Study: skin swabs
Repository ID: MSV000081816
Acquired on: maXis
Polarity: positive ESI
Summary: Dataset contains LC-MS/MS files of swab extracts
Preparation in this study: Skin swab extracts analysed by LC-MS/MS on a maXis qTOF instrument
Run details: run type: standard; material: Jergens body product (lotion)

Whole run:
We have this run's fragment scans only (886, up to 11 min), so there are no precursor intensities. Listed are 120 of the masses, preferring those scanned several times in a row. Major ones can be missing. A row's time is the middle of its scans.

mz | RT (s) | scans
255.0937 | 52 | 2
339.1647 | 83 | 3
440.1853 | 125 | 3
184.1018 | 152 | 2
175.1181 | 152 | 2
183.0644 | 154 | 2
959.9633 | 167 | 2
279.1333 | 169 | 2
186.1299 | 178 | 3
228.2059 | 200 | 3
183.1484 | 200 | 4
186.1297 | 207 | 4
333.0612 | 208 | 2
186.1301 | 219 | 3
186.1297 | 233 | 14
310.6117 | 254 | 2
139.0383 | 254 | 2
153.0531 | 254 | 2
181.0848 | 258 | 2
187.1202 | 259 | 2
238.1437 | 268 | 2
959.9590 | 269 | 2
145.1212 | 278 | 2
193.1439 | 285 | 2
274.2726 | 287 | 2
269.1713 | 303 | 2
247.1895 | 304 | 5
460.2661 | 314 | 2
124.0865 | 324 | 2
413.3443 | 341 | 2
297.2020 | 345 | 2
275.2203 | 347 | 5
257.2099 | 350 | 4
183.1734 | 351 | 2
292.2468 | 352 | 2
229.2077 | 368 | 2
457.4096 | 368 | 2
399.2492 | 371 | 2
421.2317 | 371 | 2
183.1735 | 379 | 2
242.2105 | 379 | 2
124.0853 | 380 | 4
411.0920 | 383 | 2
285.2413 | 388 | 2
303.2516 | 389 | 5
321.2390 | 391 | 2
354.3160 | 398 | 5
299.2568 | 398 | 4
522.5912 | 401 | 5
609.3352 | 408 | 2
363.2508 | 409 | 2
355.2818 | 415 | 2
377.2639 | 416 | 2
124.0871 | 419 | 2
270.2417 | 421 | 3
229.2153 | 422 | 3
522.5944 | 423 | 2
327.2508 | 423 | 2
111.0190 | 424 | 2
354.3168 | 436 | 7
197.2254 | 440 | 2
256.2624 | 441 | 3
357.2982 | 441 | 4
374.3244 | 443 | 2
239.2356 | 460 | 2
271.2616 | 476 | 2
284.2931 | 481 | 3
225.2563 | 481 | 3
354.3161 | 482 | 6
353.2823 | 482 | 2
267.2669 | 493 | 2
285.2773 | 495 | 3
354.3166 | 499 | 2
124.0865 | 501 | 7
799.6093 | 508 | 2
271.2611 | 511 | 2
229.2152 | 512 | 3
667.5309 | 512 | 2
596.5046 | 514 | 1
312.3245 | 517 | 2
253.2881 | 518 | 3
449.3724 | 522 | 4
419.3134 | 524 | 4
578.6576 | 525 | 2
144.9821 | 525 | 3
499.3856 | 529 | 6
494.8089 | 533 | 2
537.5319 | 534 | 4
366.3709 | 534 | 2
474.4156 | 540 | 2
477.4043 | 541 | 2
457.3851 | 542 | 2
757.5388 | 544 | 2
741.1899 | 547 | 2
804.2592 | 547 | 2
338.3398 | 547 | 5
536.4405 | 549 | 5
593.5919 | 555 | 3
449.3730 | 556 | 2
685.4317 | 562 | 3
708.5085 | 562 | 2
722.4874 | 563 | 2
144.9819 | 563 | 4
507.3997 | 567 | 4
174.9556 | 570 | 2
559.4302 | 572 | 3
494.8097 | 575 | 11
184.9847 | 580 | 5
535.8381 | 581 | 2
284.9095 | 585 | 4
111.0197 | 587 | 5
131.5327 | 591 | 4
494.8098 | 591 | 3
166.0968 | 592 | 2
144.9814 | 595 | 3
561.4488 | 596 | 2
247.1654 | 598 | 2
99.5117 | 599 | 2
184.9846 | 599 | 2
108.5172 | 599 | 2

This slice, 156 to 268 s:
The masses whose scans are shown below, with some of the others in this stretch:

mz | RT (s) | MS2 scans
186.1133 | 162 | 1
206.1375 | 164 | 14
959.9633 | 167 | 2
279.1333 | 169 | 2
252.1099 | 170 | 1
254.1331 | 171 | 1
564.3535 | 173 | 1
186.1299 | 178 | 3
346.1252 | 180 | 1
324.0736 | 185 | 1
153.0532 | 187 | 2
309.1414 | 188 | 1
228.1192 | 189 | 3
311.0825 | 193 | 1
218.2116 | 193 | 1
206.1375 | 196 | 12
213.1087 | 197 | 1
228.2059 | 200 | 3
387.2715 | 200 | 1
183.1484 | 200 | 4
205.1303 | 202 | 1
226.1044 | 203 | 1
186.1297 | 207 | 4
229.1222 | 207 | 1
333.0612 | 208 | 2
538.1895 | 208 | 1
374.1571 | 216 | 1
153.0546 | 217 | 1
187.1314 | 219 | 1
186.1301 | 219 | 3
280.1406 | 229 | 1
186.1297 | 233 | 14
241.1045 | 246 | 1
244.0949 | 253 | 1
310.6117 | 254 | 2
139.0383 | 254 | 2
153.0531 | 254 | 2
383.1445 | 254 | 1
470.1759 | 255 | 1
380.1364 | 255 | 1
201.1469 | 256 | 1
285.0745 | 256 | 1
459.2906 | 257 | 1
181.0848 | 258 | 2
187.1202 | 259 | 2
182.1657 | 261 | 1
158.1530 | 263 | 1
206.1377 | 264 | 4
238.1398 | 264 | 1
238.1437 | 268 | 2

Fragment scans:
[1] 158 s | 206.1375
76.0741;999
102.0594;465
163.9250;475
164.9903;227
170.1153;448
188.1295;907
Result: Neutral losses: 2 H2O to 170.1153. By mass alone: 76.0741 C3H10NO+. No formula scored well. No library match.

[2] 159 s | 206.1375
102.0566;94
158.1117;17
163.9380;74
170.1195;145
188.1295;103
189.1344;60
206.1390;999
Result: [M+H]+ of C9H19NO4, probably Dexpanthenol, CC(C)(CO)C(O)C(=O)NCCCO. Class: Fatty Acyls.
Possible structures for C9H19NO4 [M+H]+ (probability): Dexpanthenol, CC(C)(CO)C(O)C(=O)NCCCO 0.89; not listed 0.11
Assigned peaks: 102.0566: C4H8NO2+ (piece *C(=O)NCCCO); 188.1295: C9H18NO3+; 206.1390: C9H20NO4+ (precursor)

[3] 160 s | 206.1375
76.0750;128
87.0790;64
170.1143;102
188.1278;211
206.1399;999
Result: Tentatively Dexpanthenol, CC(C)(CO)C(O)C(=O)NCCCO (C9H19NO4, [M+H]+).
Possible structures for C9H19NO4 [M+H]+ (probability): Dexpanthenol, CC(C)(CO)C(O)C(=O)NCCCO 0.58; CC(O)CNC(=O)C(O)C(C)(C)CO (in silico) 0.04; not listed 0.38
Assigned peaks: 76.0750: C3H10NO+; 87.0790: C5H11O+; 188.1278: C9H18NO3+; 206.1399: C9H20NO4+ (precursor)

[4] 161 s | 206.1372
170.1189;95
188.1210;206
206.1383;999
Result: Best ion formula, uncertain: C9H20NO4+.

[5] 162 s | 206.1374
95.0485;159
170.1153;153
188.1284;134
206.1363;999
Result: C9H20NO4+; most likely C9H19NO4 as [M+H]+. No structure assigned.
Possible structures for C9H19NO4 [M+H]+ (probability): Dexpanthenol, CC(C)(CO)C(O)C(=O)NCCCO 0.15; not listed 0.85
Assigned peaks: 95.0485: C6H7O+; 188.1284: C9H18NO3+; 206.1363: C9H20NO4+ (precursor)

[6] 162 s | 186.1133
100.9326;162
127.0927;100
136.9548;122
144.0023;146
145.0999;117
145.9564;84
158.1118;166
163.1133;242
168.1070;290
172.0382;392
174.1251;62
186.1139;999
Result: Best ion formula, uncertain: C9H16NO3+. A better scan would help confirm this. Some main peaks are unassigned, so the spectrum may be mixed.

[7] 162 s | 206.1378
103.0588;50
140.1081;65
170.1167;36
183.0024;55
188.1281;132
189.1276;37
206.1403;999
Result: C9H20NO4+; most likely C9H19NO4 as [M+H]+. No structure assigned.
Possible structures for C9H19NO4 [M+H]+ (probability): Dexpanthenol, CC(C)(CO)C(O)C(=O)NCCCO 0.38; 2-(hydroxymethyl)-6-propylpiperidine-3,4,5-triol, CCCC1NC(CO)C(O)C(O)C1O 0.07; CCCC(O)C1NC(CO)C(O)C1O 0.03; not listed 0.52
Assigned peaks: 140.1081: C8H14NO+; 170.1167: C9H16NO2+; 188.1281: C9H18NO3+; 206.1403: C9H20NO4+ (precursor)

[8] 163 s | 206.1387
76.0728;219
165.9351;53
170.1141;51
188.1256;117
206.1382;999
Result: Best ion formula, uncertain: C9H20NO4+.

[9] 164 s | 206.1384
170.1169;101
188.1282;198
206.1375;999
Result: C9H20NO4+; most likely C9H19NO4 as [M+H]+. No structure assigned.
Possible structures for C9H19NO4 [M+H]+ (probability): Dexpanthenol, CC(C)(CO)C(O)C(=O)NCCCO 0.08; 2-(hydroxymethyl)-6-propylpiperidine-3,4,5-triol, CCCC1NC(CO)C(O)C(O)C1O 0.08; CCCC(O)C1NC(CO)C(O)C1O 0.08; 2-propylazepane-3,4,5,6-tetrol, CCCC1NCC(O)C(O)C(O)C1O 0.07; not listed 0.69
Assigned peaks: 170.1169: C9H16NO2+; 188.1282: C9H18NO3+; 206.1375: C9H20NO4+ (precursor)

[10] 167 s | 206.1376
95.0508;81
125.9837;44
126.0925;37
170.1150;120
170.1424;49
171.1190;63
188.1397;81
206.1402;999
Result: Ion formula C9H20NO4+; adduct and structure open. A better scan would help confirm this.

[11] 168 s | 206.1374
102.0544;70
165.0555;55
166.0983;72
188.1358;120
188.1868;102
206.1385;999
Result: Ion formula C9H20NO4+; adduct and structure open. A better scan would help confirm this.

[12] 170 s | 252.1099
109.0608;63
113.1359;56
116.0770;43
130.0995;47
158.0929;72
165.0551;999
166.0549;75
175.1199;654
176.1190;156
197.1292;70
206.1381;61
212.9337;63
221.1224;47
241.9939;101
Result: Tentative formulas, best first: C8H19N3O4P+ 0.10. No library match.

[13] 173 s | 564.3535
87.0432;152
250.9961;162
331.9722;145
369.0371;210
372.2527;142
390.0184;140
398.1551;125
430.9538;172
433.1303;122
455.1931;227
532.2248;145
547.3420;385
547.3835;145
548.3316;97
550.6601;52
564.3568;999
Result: Best ion formula, uncertain: C24H54NO13+. A better scan would help confirm this. Some main peaks are unassigned, so the spectrum may be mixed.

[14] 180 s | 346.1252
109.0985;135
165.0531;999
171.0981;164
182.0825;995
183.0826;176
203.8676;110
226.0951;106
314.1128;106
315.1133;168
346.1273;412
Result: Best ion formula, uncertain: C18H20NO6+. A better scan would help confirm this.
Assigned peaks: 165.0531: C9H9O3+; 182.0825: C9H12NO3+; 346.1273: C18H20NO6+ (precursor)

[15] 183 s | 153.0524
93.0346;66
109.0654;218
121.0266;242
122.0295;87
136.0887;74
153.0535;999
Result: Tentatively Methyl levulinate, COC(=O)CCC(C)=O (C6H10O3, [M+Na]+).

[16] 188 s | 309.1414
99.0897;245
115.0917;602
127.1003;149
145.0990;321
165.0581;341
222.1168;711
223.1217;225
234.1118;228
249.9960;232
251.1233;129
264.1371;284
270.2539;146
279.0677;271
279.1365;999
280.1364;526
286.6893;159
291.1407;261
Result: Neutral losses: C2H5NO2 to 234.1118. By mass alone: 99.0897 C5H11N2+. No formula scored well. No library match.

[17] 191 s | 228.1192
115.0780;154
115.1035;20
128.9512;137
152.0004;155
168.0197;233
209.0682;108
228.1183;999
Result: Ion formula C9H19NNaO4+; adduct and structure open. Another ion of the same compound would help confirm this.

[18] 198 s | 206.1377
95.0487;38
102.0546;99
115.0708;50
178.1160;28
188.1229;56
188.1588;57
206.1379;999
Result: Tentatively Dexpanthenol, CC(C)(CO)C(O)C(=O)NCCCO (C9H19NO4, [M+H]+).

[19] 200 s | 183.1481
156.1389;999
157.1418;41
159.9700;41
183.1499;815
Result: C10H19N2O+; most likely C10H18N2O as [M+H]+. No structure assigned. A better scan would help confirm this.
Assigned peaks: 156.1389: C9H18NO+; 183.1499: C10H19N2O+ (precursor)

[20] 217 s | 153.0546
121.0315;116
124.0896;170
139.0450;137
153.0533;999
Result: Best ion formula, uncertain: C8H9O3+.

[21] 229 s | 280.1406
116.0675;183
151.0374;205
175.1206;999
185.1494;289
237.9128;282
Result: No formula scored well. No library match.

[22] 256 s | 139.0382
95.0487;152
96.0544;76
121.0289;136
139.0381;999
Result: Ion formula C7H7O3+; adduct and structure open. Possibly formed in the source.
Assigned peaks: 95.0487: C6H7O+; 121.0289: C7H5O2+; 139.0381: C7H7O3+ (precursor)

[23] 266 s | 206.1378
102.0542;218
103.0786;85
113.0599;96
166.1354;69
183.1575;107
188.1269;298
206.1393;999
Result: Ion formula C9H20NO4+; adduct and structure open.
Assigned peaks: 102.0542: C4H8NO2+; 113.0599: C6H9O2+; 188.1269: C9H18NO3+; 206.1393: C9H20NO4+ (precursor)

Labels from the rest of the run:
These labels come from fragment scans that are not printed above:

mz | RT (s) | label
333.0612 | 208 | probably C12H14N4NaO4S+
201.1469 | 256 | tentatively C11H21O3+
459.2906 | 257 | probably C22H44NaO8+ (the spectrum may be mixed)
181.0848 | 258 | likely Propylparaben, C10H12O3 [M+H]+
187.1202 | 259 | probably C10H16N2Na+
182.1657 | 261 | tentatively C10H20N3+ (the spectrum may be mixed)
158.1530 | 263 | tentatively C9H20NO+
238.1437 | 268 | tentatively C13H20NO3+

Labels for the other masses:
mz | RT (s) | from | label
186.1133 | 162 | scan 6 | tentatively C9H16NO3+ (the spectrum may be mixed)
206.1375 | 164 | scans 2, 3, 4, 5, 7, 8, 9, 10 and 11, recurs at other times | likely Dexpanthenol, C9H19NO4 [M+H]+ (perhaps background, or a peak's tail)
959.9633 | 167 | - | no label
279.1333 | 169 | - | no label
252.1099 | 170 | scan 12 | no label
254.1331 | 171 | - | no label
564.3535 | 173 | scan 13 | tentatively C24H54NO13+ (the spectrum may be mixed)
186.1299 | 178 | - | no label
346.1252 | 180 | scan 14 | tentatively C18H20NO6+
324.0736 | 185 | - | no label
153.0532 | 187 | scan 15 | tentatively Methyl levulinate, C6H10O3 [M+Na]+
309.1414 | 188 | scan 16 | no label
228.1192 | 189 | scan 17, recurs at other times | probably C9H19NNaO4+ (perhaps background, or a peak's tail)
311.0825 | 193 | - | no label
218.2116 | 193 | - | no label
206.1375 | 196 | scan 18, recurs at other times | tentatively Dexpanthenol, C9H19NO4 [M+H]+ (perhaps background, or a peak's tail)
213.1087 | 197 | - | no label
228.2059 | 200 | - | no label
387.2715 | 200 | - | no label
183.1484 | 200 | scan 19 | probably C10H18N2O [M+H]+
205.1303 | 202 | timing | probably [M+Na]+ of the molecule that gives 183.1484 (C10H18N2O)
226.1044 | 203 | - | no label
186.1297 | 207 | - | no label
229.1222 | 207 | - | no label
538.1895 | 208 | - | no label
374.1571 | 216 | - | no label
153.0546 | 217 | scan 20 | tentatively C8H9O3+
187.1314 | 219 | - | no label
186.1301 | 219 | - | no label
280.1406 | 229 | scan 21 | no label
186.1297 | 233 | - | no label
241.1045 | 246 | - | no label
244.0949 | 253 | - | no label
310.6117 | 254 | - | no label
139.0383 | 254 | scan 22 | C7H7O3+
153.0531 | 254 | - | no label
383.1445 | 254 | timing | probably [2M+Na]+ of the molecule that gives 181.0848 (likely Propylparaben)
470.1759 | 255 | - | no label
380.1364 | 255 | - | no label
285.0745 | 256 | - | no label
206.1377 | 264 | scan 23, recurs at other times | C9H20NO4+ (perhaps background, or a peak's tail)
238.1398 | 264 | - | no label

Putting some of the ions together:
- At 200 s, 2 masses probably come from one molecule, C10H18N2O: 183.1484 [M+H]+ and 205.1303 [M+Na]+.
- At 258 s, 2 masses probably come from one molecule, likely Propylparaben (C10H12O3): 181.0848 [M+H]+ and 383.1445 [2M+Na]+.